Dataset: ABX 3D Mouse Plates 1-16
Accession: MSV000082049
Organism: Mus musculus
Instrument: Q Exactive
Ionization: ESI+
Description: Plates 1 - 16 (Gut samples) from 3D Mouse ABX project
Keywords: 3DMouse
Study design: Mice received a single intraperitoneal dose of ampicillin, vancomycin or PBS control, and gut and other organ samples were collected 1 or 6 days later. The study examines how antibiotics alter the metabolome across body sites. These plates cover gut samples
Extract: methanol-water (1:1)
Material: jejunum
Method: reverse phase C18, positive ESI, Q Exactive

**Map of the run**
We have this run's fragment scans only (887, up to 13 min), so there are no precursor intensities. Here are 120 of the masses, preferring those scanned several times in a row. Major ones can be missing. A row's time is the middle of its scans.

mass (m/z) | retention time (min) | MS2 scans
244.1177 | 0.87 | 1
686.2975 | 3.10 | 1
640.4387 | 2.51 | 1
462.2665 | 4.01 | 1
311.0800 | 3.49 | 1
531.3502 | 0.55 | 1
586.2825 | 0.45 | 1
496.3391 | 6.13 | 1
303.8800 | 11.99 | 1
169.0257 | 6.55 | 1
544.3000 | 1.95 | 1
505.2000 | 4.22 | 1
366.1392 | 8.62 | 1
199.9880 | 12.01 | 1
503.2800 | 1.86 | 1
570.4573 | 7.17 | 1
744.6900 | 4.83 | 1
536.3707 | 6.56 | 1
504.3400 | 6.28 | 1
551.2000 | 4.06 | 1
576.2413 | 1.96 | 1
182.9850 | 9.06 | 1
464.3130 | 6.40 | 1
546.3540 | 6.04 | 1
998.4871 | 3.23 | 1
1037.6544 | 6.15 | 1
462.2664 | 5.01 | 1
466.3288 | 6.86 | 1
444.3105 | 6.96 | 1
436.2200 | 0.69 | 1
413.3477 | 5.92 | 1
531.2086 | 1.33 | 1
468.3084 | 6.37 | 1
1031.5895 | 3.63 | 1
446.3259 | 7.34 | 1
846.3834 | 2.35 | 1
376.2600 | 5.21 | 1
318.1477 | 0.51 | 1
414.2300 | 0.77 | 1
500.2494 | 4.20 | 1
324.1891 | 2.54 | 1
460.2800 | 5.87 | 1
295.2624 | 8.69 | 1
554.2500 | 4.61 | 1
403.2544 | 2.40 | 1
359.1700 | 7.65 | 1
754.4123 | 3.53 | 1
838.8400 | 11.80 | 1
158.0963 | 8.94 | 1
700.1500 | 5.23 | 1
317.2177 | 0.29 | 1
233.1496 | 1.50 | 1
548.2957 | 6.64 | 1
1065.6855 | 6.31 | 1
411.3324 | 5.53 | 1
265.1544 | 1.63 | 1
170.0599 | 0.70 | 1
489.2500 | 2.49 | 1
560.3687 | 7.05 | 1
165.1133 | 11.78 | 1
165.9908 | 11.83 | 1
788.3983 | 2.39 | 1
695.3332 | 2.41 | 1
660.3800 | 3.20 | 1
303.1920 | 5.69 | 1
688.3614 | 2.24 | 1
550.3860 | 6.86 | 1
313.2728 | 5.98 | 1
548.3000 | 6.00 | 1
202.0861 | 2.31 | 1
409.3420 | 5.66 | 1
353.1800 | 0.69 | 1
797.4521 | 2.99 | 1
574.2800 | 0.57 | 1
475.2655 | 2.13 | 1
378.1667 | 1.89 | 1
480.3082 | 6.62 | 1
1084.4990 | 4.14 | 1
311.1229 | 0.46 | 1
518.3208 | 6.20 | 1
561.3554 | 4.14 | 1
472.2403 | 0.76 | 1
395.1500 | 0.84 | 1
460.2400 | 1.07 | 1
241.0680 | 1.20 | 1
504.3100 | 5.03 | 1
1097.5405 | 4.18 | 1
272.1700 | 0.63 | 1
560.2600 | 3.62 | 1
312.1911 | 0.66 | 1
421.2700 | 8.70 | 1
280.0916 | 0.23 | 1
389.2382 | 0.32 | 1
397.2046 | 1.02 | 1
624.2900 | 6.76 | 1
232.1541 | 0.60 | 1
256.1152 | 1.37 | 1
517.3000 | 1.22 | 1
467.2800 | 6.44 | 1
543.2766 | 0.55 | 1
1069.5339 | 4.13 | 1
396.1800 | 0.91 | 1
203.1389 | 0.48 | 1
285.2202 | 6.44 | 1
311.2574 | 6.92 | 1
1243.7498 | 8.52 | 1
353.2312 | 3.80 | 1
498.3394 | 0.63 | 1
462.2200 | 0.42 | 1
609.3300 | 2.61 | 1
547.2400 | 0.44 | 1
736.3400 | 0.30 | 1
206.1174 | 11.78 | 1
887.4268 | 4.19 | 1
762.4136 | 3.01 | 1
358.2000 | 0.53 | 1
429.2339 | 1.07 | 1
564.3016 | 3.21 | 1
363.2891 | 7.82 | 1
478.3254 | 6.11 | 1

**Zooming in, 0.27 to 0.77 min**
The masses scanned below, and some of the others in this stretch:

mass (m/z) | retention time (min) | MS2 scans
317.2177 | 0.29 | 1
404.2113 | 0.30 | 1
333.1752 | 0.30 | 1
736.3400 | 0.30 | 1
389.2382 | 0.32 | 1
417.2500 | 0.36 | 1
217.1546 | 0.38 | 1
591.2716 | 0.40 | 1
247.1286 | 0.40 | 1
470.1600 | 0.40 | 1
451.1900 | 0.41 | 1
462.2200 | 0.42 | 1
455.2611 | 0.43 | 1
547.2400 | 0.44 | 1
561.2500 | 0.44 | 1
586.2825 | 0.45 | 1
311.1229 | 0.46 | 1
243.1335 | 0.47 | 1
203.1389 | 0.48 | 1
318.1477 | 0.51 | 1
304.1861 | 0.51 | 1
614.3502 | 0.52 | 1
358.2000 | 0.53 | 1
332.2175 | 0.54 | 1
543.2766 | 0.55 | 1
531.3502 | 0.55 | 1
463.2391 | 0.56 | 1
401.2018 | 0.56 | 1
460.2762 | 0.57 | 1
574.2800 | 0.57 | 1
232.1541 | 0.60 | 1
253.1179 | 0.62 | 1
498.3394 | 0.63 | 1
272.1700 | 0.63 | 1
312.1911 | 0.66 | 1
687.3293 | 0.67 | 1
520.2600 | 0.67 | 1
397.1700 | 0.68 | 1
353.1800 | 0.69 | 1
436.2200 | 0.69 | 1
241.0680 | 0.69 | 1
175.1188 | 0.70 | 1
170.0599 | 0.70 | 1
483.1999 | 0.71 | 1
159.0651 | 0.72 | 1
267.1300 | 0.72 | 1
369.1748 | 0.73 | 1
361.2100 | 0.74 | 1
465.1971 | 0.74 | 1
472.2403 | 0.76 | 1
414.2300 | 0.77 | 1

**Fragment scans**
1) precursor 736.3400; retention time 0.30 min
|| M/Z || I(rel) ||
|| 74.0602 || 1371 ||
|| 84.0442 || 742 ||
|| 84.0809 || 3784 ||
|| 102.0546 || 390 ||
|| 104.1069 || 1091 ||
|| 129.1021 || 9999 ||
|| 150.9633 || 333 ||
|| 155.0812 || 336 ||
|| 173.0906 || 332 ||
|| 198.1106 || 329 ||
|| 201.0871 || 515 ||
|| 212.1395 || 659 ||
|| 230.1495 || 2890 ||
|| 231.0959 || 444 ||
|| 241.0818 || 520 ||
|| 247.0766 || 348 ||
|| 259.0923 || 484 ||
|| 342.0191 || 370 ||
Small ions: 104.1069 C5H14NO+, 84.0809 C5H10N+, 84.0442 C4H6NO+, 74.0602 C3H8NO+.

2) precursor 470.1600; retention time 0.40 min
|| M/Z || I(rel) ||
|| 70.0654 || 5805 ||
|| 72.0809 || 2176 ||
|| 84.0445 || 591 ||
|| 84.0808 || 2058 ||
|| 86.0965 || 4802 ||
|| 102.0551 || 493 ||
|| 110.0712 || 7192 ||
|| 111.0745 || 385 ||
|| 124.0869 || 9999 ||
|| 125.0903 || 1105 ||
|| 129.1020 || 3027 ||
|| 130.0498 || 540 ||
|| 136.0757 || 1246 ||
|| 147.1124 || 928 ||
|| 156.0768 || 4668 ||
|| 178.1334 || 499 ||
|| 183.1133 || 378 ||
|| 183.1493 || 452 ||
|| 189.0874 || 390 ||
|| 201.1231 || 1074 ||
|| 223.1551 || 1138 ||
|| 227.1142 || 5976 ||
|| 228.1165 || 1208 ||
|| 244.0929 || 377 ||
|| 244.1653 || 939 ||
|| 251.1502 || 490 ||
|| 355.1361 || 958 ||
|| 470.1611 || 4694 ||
Small ions: 156.0768 C6H10N3O2+, 147.1124 C6H15N2O2+, 136.0757 C8H10NO+, 130.0498 C5H8NO3+, 124.0869 C6H10N3+, 110.0712 C5H8N3+, 86.0965 C5H12N+, 84.0808 C5H10N+, 84.0445 C4H6NO+, 72.0809 C4H10N+, 70.0654 C4H8N+. Tentative formulas, best first: C21H24N7O4S+ 0.08.

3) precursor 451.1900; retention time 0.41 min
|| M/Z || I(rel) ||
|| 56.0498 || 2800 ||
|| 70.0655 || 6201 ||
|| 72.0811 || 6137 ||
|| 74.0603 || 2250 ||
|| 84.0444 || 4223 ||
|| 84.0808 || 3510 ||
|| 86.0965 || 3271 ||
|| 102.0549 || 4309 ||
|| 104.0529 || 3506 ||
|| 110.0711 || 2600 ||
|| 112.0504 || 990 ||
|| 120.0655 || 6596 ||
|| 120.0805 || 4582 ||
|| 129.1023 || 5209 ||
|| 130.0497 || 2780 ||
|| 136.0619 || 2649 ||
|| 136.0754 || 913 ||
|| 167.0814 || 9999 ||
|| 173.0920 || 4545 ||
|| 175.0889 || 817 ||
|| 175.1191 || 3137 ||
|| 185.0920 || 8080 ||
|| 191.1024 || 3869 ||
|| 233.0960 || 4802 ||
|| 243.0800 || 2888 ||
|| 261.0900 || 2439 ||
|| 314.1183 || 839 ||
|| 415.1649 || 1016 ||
Small ions: 173.0920 C7H13N2O3+, 167.0814 C8H11N2O2+, 136.0754 C8H10NO+, 136.0619 C5H6N5+, 130.0497 C5H8NO3+, 120.0805 C8H10N+, 120.0655 C4H10NO3+, 112.0504 C4H6N3O+, 110.0711 C5H8N3+, 102.0549 C4H8NO2+, 86.0965 C5H12N+, 84.0808 C5H10N+, 84.0444 C4H6NO+, 74.0603 C3H8NO+, 72.0811 C4H10N+, 70.0655 C4H8N+, 56.0498 C3H6N+. Tentative formulas, best first: C22H31N2O6S+ 0.30.

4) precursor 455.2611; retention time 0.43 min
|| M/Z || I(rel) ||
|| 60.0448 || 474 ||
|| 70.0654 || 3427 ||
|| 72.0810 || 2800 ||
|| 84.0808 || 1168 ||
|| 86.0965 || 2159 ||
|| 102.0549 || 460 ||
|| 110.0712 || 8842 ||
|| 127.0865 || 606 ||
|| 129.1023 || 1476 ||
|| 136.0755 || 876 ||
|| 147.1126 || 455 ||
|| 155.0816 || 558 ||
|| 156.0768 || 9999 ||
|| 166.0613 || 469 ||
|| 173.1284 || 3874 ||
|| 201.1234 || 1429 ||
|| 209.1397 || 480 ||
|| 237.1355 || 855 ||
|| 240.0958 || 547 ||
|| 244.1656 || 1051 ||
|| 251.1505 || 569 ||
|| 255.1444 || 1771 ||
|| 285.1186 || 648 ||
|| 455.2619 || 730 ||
Likely formula C20H34N6O6 ([M+H]+, ion C20H35N6O6+). Class: Polypeptides.
Peak formulas, by exact mass: 60.0448: C2H6NO+; 70.0654: C4H8N+; 72.0810: C4H10N+; 84.0808: C5H10N+; 86.0965: C5H12N+; 102.0549: C4H8NO2+; 110.0712: C5H8N3+; 127.0865: C6H11N2O+; 136.0755: C8H10NO+; 147.1126: C6H15N2O2+; 155.0816: C7H11N2O2+; 156.0768: C6H10N3O2+; 166.0613: C7H8N3O2+; 173.1284: C8H17N2O2+; 201.1234: C9H17N2O3+; 209.1397: C10H17N4O+; 244.1656: C11H22N3O3+; 251.1505: C12H19N4O2+; 255.1444: C11H19N4O3+; 285.1186: C11H17N4O5+ (loss of C9H18N2O); 455.2619: precursor
Chance of each structure for C20H34N6O6 [M+H]+: CC(C)CC(NC(=O)C(N)CO)C(=O)NC(C(=O)NC(Cc1cnc[nH]1)C(=O)O)C(C)C (in silico): 0.08; CCC(C)C(NC(=O)C(N)CO)C(=O)NC(C(=O)NC(Cc1cnc[nH]1)C(=O)O)C(C)C (in silico): 0.05; something else: 0.87

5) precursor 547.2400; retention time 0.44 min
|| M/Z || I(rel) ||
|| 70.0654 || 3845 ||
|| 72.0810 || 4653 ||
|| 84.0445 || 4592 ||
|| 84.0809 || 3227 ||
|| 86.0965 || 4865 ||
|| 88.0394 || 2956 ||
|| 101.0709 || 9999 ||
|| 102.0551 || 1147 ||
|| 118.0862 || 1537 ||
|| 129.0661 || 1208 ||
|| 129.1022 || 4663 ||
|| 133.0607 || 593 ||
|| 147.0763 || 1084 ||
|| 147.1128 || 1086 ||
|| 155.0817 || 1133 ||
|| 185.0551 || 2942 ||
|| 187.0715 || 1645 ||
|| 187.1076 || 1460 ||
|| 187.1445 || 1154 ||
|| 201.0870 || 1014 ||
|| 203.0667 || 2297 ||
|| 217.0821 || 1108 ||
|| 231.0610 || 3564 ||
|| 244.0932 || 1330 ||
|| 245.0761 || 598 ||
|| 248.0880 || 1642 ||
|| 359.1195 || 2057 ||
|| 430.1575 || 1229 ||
Best formula C32H32F2N2O4 as [M+H]+; not identified further.
Peak formulas, by exact mass: 70.0654: C4H8N+; 72.0810: C4H10N+; 84.0445: C4H6NO+; 84.0809: C5H10N+; 86.0965: C5H12N+; 88.0394: C3H6NO2+; 101.0709: C4H9N2O+; 102.0551: C4H8NO2+; 118.0862: C5H12NO2+; 129.0661: C5H9N2O2+; 133.0607: C4H9N2O3+; 147.0763: C5H11N2O3+; 147.1128: C6H15N2O2+; 185.0551: C7H9N2O4+; 187.0715: C7H11N2O4+; 187.1076: C8H15N2O3+; 187.1445: C9H19N2O2+; 201.0870: C8H13N2O4+; 203.0667: C13H9F2+; 217.0821: C14H11F2+; 244.0932: C15H12F2N+; 245.0761: C18H10F+; 248.0880: C14H12F2NO+; 430.1575: C27H23FO4+•

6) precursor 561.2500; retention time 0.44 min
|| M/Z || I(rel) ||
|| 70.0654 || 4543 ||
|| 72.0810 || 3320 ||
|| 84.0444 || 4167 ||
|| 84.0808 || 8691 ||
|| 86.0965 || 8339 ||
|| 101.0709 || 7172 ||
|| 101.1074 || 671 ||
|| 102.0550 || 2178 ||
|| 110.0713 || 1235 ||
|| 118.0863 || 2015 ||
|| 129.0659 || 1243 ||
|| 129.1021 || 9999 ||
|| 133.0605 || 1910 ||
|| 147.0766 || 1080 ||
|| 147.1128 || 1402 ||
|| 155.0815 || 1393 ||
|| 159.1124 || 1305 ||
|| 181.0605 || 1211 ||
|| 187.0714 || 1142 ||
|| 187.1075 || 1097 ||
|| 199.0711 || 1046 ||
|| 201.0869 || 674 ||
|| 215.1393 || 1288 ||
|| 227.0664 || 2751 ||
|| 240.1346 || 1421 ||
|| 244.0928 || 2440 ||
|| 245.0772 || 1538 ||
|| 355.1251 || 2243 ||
Likely formula C22H36N6O11 ([M+H]+, ion C22H37N6O11+). Class: Carboxylic acids and derivatives. A better scan would help confirm this.
Peak formulas, by exact mass: 70.0654: C4H8N+; 72.0810: C4H10N+; 84.0444: C4H6NO+; 84.0808: C5H10N+; 86.0965: C5H12N+; 101.0709: C4H9N2O+; 101.1074: C5H13N2+; 102.0550: C4H8NO2+; 110.0713: C5H8N3+; 118.0863: C5H12NO2+; 129.0659: C5H9N2O2+; 133.0605: C4H9N2O3+; 147.0766: C5H11N2O3+; 147.1128: C6H15N2O2+; 155.0815: C7H11N2O2+; 159.1124: C7H15N2O2+; 181.0605: C8H9N2O3+; 187.0714: C7H11N2O4+; 187.1075: C8H15N2O3+; 199.0711: C8H11N2O4+; 201.0869: C8H13N2O4+; 215.1393: C10H19N2O3+; 227.0664: C9H11N2O5+; 240.1346: C11H18N3O3+; 244.0928: C9H14N3O5+; 355.1251: C14H19N4O7+
Chance of each structure for C22H36N6O11 [M+H]+: CC(NC(=O)C(CCC(N)=O)NC(=O)C(CC(=O)O)NC(=O)C(N)CCC(=O)O)C(=O)NC(C(=O)O)C(C)C (in silico): 0.15; something else: 0.85

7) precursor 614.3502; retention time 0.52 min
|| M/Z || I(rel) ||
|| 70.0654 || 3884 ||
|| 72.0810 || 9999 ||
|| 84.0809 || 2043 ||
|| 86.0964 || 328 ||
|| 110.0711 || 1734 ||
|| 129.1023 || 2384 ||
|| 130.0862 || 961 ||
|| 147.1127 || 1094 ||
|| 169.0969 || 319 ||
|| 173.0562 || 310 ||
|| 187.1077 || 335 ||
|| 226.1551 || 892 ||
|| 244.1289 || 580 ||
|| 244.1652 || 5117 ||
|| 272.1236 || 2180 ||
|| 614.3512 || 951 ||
Ion formula C27H48N7O9+; adduct and structure open.
Peak formulas, by exact mass: 70.0654: C4H8N+; 72.0810: C4H10N+; 84.0809: C5H10N+; 110.0711: C5H8N3+; 130.0862: C6H12NO2+; 147.1127: C6H15N2O2+; 226.1551: C11H20N3O2+; 244.1289: C10H18N3O4+; 244.1652: C11H22N3O3+; 272.1236: C11H18N3O5+; 614.3512: precursor

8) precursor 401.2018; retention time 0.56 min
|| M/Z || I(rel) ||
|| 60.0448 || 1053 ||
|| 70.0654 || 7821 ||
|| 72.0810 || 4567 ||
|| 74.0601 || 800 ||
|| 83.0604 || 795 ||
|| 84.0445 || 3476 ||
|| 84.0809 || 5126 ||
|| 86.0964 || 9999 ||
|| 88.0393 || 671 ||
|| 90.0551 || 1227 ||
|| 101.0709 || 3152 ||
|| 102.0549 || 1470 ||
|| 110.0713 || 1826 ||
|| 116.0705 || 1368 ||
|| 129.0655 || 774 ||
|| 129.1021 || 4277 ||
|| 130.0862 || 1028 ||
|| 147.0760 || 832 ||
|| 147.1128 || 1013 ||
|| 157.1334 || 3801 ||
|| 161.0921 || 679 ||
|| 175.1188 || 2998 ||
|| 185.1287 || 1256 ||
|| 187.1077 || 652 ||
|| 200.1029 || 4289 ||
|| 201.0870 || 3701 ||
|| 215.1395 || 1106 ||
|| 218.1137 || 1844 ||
Tentative composition C17H29N4O7+. This ion alone may not settle the call.
Peak formulas, by exact mass: 60.0448: C2H6NO+; 70.0654: C4H8N+; 72.0810: C4H10N+; 74.0601: C3H8NO+; 83.0604: C4H7N2+; 84.0445: C4H6NO+; 84.0809: C5H10N+; 86.0964: C5H12N+; 88.0393: C3H6NO2+; 90.0551: C3H8NO2+; 101.0709: C4H9N2O+; 102.0549: C4H8NO2+; 110.0713: C5H8N3+; 116.0705: C5H10NO2+; 129.0655: C5H9N2O2+; 130.0862: C6H12NO2+; 147.0760: C5H11N2O3+; 147.1128: C6H15N2O2+; 157.1334: C8H17N2O+; 161.0921: C6H13N2O3+; 175.1188: C6H15N4O2+; 185.1287: C9H17N2O2+; 187.1077: C8H15N2O3+; 200.1029: C8H14N3O3+; 201.0870: C8H13N2O4+; 215.1395: C10H19N2O3+ (loss of C7H10N2O4); 218.1137: C8H16N3O4+ (loss of C9H13NO3)

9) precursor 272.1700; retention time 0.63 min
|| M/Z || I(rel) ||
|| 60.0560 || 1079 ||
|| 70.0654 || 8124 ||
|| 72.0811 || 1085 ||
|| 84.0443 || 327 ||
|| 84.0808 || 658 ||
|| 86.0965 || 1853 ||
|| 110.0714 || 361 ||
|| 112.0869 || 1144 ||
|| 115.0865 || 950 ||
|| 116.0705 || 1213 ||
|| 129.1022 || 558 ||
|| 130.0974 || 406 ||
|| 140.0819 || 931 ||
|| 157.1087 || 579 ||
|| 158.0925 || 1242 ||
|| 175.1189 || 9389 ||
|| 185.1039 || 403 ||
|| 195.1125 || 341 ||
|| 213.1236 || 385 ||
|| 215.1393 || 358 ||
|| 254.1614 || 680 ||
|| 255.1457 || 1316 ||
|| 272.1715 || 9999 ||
Formula C11H21N5O3, ion [M+H]+. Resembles Prolylarginine (N=C(N)NCCCC(NC(=O)C1CCCN1)C(=O)O) but not peak for peak; possibly an isomer.
Peak formulas, by exact mass: 70.0654: C4H8N+; 72.0811: C4H10N+; 84.0443: C4H6NO+ (loss of C7H16N4O2); 84.0808: C5H10N+ (loss of C6H12N4O3); 110.0714: C5H8N3+ (loss of C6H14N2O3); 112.0869: C5H10N3+ (loss of C6H12N2O3); 115.0865: C5H11N2O+ (loss of C6H11N3O2); 116.0705: C5H10NO2+ (loss of C6H12N4O); 140.0819: C6H10N3O+ (loss of C5H12N2O2); 157.1087: C6H13N4O+ (loss of C5H9NO2); 158.0925: C6H12N3O2+ (loss of C5H10N2O); 175.1189: C6H15N4O2+ (loss of C5H7NO); 195.1125: C10H15N2O2+ (loss of CH7N3O); 213.1236: C10H17N2O3+ (loss of CH5N3); 254.1614: C11H20N5O2+ (loss of H2O); 255.1457: C11H19N4O3+ (loss of NH3); 272.1715: precursor

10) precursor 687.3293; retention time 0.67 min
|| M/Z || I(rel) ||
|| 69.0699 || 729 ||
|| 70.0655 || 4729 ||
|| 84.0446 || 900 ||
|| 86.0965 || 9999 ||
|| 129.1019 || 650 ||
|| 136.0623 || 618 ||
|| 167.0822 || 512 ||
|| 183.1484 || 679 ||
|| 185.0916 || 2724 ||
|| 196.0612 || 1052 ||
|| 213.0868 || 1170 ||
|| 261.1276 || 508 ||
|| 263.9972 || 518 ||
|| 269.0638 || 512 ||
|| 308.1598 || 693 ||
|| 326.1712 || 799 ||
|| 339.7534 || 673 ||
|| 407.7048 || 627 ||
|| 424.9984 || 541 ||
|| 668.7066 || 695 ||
Likely formula C28H46N8O12 ([M+H]+, ion C28H47N8O12+).
Peak formulas, by exact mass: 69.0699: C5H9+; 70.0655: C4H8N+; 84.0446: C4H6NO+; 86.0965: C5H12N+; 136.0623: C5H6N5+; 167.0822: C8H11N2O2+; 183.1484: C10H19N2O+; 185.0916: C8H13N2O3+; 213.0868: C9H13N2O4+; 261.1276: C19H17O+; 308.1598: C15H22N3O4+
Chance of each structure for C28H46N8O12 [M+H]+: CCC(C)C(NC(=O)C1CCCN1C(=O)C(N)CC(=O)O)C(=O)NC(CCC(N)=O)C(=O)NC(CC(N)=O)C(=O)NC(C(=O)O)C(C)O (in silico): 0.16; something else: 0.84

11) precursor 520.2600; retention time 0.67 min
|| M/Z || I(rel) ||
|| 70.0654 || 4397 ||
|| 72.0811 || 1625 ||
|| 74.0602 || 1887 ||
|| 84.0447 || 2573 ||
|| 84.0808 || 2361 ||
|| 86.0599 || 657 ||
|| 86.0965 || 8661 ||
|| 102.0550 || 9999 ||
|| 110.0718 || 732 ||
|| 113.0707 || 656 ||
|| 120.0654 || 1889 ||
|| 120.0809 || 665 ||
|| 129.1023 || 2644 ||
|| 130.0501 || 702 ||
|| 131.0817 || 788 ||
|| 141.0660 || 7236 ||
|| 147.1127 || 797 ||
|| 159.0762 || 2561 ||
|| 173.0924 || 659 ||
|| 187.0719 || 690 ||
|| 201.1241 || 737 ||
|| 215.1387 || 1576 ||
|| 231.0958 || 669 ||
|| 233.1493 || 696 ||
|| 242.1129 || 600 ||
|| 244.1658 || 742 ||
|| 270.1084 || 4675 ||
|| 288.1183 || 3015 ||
Likely formula C21H37N5O10 ([M+H]+, ion C21H38N5O10+). Class: Polypeptides.
Peak formulas, by exact mass: 70.0654: C4H8N+; 72.0811: C4H10N+; 74.0602: C3H8NO+; 84.0447: C4H6NO+; 84.0808: C5H10N+; 86.0599: C4H8NO+; 86.0965: C5H12N+; 102.0550: C4H8NO2+; 110.0718: C5H8N3+; 113.0707: C5H9N2O+; 120.0654: C4H10NO3+; 120.0809: C8H10N+; 130.0501: C5H8NO3+; 131.0817: C5H11N2O2+; 141.0660: C6H9N2O2+; 147.1127: C6H15N2O2+; 159.0762: C6H11N2O3+; 173.0924: C7H13N2O3+; 187.0719: C7H11N2O4+; 201.1241: C9H17N2O3+; 215.1387: C10H19N2O3+; 233.1493: C10H21N2O4+; 242.1129: C10H16N3O4+; 244.1658: C11H22N3O3+; 270.1084: C11H16N3O5+; 288.1183: C11H18N3O6+
Chance of each structure for C21H37N5O10 [M+H]+: CC(C)CC(NC(=O)C(CCC(=O)O)NC(=O)C(NC(=O)CN)C(C)O)C(=O)NC(C(=O)O)C(C)O (in silico): 0.14; something else: 0.86

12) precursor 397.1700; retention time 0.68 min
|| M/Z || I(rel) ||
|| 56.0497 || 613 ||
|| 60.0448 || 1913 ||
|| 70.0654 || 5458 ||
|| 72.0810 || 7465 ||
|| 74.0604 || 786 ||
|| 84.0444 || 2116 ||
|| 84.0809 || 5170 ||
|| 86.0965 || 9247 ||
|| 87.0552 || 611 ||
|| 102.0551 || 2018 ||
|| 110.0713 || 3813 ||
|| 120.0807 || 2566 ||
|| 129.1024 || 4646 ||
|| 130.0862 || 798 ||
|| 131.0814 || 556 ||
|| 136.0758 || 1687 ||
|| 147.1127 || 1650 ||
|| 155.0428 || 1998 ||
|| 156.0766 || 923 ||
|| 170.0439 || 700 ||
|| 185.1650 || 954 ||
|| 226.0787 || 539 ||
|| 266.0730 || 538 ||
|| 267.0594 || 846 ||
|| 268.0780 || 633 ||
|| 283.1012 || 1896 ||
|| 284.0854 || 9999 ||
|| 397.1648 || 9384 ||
Small ions: 156.0766 C6H10N3O2+, 147.1127 C6H15N2O2+, 136.0758 C8H10NO+, 131.0814 C5H11N2O2+, 130.0862 C6H12NO2+, 120.0807 C8H10N+, 110.0713 C5H8N3+, 102.0551 C4H8NO2+, 87.0552 C3H7N2O+, 86.0965 C5H12N+, 84.0809 C5H10N+, 84.0444 C4H6NO+, 74.0604 C3H8NO+, 72.0810 C4H10N+, 70.0654 C4H8N+, 60.0448 C2H6NO+, 56.0497 C3H6N+.

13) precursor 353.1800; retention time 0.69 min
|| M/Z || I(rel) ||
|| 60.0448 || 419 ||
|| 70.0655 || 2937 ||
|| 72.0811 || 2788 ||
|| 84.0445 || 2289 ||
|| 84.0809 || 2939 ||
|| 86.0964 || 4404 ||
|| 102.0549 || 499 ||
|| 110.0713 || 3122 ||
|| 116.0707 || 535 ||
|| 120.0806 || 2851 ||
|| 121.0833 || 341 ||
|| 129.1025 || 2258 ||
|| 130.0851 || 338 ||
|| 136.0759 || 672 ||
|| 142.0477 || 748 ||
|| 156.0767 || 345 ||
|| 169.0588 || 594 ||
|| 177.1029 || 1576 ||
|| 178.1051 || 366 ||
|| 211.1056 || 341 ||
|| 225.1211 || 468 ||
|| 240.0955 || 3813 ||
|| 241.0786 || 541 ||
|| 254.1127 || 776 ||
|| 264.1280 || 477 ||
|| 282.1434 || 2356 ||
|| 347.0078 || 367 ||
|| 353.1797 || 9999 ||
Small ions: 156.0767 C6H10N3O2+, 136.0759 C8H10NO+, 120.0806 C8H10N+, 116.0707 C5H10NO2+, 110.0713 C5H8N3+, 102.0549 C4H8NO2+, 86.0964 C5H12N+, 84.0809 C5H10N+, 84.0445 C4H6NO+, 72.0811 C4H10N+, 70.0655 C4H8N+, 60.0448 C2H6NO+.

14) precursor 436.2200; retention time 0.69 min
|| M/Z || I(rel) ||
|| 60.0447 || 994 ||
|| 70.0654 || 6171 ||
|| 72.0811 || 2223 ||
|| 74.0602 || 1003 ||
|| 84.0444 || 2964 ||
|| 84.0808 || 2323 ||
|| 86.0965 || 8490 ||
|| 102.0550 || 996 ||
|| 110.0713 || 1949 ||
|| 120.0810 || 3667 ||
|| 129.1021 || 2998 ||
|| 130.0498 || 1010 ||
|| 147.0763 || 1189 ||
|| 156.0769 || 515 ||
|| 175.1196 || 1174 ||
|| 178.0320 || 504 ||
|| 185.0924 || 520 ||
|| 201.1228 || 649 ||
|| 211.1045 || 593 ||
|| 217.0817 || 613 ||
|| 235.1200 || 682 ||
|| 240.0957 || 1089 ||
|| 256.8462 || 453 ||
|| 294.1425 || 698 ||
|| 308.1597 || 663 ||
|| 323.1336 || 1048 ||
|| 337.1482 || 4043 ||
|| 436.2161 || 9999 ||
Small ions: 156.0769 C6H10N3O2+, 147.0763 C5H11N2O3+, 130.0498 C5H8NO3+, 120.0810 C8H10N+, 110.0713 C5H8N3+, 102.0550 C4H8NO2+, 86.0965 C5H12N+, 84.0808 C5H10N+, 84.0444 C4H6NO+, 74.0602 C3H8NO+, 72.0811 C4H10N+, 70.0654 C4H8N+, 60.0447 C2H6NO+.

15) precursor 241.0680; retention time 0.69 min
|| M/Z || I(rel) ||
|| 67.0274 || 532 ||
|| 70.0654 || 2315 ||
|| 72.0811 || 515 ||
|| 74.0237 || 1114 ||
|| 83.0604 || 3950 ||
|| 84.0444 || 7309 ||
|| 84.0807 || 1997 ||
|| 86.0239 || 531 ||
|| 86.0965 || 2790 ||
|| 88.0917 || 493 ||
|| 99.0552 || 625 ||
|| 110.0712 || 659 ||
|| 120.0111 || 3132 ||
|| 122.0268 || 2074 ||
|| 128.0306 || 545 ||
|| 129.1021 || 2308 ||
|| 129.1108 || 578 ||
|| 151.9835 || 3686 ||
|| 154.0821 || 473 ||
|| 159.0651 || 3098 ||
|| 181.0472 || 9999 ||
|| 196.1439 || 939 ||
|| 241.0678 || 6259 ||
Neutral losses: C2H4O2 to 181.0472. Small ions: 159.0651 C7H11O4+, 110.0712 C5H8N3+, 99.0552 C4H7N2O+, 86.0239 C3H4NO2+, 84.0444 C4H6NO+, 83.0604 C4H7N2+, 74.0237 C2H4NO2+, 70.0654 C4H8N+.

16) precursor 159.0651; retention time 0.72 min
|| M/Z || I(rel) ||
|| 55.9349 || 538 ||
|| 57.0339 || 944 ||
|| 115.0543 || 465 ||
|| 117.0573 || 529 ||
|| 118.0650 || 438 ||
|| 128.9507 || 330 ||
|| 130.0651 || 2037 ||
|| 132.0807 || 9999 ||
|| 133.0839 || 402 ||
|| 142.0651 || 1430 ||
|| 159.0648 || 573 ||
Tentative composition C7H11O4+. A better scan would help confirm this.

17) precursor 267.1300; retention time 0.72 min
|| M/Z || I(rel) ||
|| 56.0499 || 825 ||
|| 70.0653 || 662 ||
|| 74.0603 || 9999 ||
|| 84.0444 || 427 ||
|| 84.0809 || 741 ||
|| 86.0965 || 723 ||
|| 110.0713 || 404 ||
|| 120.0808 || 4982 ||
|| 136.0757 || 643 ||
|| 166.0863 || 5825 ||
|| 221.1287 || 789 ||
Small ions: 86.0965 C5H12N+, 84.0809 C5H10N+, 74.0603 C3H8NO+, 70.0653 C4H8N+, 56.0499 C3H6N+.

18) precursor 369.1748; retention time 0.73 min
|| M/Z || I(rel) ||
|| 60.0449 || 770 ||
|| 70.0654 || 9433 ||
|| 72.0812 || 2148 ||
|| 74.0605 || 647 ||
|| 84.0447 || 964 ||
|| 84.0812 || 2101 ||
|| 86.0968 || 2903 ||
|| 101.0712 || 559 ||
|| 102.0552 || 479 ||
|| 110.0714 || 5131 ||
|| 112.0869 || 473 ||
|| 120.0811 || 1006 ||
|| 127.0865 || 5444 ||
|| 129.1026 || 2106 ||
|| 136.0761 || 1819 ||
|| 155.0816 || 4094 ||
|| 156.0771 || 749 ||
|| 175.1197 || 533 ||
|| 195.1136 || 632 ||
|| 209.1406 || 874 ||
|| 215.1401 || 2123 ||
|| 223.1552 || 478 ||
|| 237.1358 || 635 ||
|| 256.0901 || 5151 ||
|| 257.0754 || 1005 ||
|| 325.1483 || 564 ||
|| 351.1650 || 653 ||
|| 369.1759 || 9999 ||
Likely formula C14H26N4O6 ([M+Na]+, ion C14H26N4NaO6+). This ion alone may not settle the call.
Peak formulas, by exact mass: 60.0449: C2H6NO+; 70.0654: C4H8N+; 72.0812: C4H10N+; 74.0605: C3H8NO+; 84.0447: C4H6NO+; 84.0812: C5H10N+; 86.0968: C5H12N+; 101.0712: C4H9N2O+; 102.0552: C4H8NO2+; 110.0714: C5H8N3+; 112.0869: C5H10N3+; 120.0811: C8H10N+; 127.0865: C6H11N2O+; 136.0761: C8H10NO+; 155.0816: C7H11N2O2+; 156.0771: C6H10N3O2+; 223.1552: C11H19N4O+ (loss of C3H7NaO5); 256.0901: C8H15N3NaO5+ (loss of C6H11NO); 257.0754: C8H14N2NaO6+ (loss of C6H12N2); 325.1483: C12H22N4NaO5+ (loss of C2H4O); 351.1650: C14H24N4NaO5+ (loss of H2O); 369.1759: precursor

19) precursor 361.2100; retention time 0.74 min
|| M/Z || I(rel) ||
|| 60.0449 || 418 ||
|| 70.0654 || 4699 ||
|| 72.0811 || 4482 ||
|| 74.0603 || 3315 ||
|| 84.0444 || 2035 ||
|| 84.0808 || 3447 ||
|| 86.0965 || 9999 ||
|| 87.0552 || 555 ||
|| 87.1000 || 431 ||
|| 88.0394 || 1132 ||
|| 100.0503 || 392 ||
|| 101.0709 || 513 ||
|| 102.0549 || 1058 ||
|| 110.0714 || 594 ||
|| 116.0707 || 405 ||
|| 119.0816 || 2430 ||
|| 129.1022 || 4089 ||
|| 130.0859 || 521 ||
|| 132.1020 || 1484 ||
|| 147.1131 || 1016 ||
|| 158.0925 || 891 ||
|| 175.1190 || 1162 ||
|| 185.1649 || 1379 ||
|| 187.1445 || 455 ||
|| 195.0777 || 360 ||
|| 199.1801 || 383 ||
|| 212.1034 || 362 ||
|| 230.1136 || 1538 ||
Small ions: 158.0925 C6H12N3O2+, 147.1131 C6H15N2O2+, 132.1020 C6H14NO2+, 130.0859 C6H12NO2+, 119.0816 C4H11N2O2+, 110.0714 C5H8N3+, 102.0549 C4H8NO2+, 101.0709 C4H9N2O+, 88.0394 C3H6NO2+, 87.0552 C3H7N2O+, 86.0965 C5H12N+, 84.0808 C5H10N+, 84.0444 C4H6NO+, 74.0603 C3H8NO+, 72.0811 C4H10N+, 70.0654 C4H8N+.

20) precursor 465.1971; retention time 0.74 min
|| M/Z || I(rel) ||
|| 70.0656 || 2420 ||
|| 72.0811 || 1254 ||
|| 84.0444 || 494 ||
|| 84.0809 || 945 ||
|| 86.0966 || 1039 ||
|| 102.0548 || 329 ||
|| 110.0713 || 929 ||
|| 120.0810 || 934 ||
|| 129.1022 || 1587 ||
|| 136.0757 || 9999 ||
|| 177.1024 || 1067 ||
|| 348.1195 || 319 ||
Small ions: 136.0757 C8H10NO+, 120.0810 C8H10N+, 110.0713 C5H8N3+, 86.0966 C5H12N+, 84.0809 C5H10N+, 72.0811 C4H10N+, 70.0656 C4H8N+. Tentative formulas, best first: C21H29N4O8+ 0.22.

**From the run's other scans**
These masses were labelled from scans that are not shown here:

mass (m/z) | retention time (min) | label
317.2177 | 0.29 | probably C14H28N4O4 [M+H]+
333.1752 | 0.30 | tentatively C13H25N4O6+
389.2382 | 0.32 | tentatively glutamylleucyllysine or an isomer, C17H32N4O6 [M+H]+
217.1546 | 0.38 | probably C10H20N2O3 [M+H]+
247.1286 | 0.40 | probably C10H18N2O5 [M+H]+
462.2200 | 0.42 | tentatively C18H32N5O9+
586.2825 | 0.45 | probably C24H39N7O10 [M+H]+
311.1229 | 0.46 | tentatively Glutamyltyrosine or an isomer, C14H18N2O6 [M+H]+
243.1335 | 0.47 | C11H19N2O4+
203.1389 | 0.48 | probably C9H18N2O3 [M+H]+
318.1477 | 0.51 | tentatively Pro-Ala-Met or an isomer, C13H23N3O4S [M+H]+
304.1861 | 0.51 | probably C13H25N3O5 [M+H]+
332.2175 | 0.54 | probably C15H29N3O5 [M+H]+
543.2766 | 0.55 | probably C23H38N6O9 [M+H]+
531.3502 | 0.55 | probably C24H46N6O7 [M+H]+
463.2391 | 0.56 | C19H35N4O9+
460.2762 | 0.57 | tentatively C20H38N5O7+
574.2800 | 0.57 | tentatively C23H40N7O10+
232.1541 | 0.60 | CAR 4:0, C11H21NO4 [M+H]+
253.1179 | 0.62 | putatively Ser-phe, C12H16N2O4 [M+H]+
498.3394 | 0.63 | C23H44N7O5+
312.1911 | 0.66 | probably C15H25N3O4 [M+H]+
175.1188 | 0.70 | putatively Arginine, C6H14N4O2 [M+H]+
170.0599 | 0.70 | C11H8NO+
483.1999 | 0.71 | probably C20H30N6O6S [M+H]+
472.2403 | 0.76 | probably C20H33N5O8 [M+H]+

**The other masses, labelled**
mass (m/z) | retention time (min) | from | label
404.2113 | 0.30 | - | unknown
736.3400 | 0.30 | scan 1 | unknown
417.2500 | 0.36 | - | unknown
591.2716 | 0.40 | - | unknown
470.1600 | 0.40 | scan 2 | unknown
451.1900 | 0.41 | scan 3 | unknown
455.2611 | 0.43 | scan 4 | probably C20H34N6O6 [M+H]+
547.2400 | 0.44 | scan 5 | probably C32H32F2N2O4 [M+H]+
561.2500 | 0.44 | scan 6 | probably C22H36N6O11 [M+H]+
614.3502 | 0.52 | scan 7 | C27H48N7O9+
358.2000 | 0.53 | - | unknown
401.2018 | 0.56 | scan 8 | tentatively C17H29N4O7+
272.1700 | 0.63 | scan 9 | tentatively Prolylarginine or an isomer, C11H21N5O3 [M+H]+
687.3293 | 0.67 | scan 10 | probably C28H46N8O12 [M+H]+
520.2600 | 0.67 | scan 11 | probably C21H37N5O10 [M+H]+
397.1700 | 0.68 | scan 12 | unknown
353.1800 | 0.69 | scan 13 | unknown
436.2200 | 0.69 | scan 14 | unknown
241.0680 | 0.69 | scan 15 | unknown
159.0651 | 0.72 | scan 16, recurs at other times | tentatively C7H11O4+ (perhaps background, or a peak's tail)
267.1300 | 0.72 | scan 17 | unknown
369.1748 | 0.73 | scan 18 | probably C14H26N4O6 [M+Na]+
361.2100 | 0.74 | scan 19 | unknown
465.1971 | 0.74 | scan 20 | unknown
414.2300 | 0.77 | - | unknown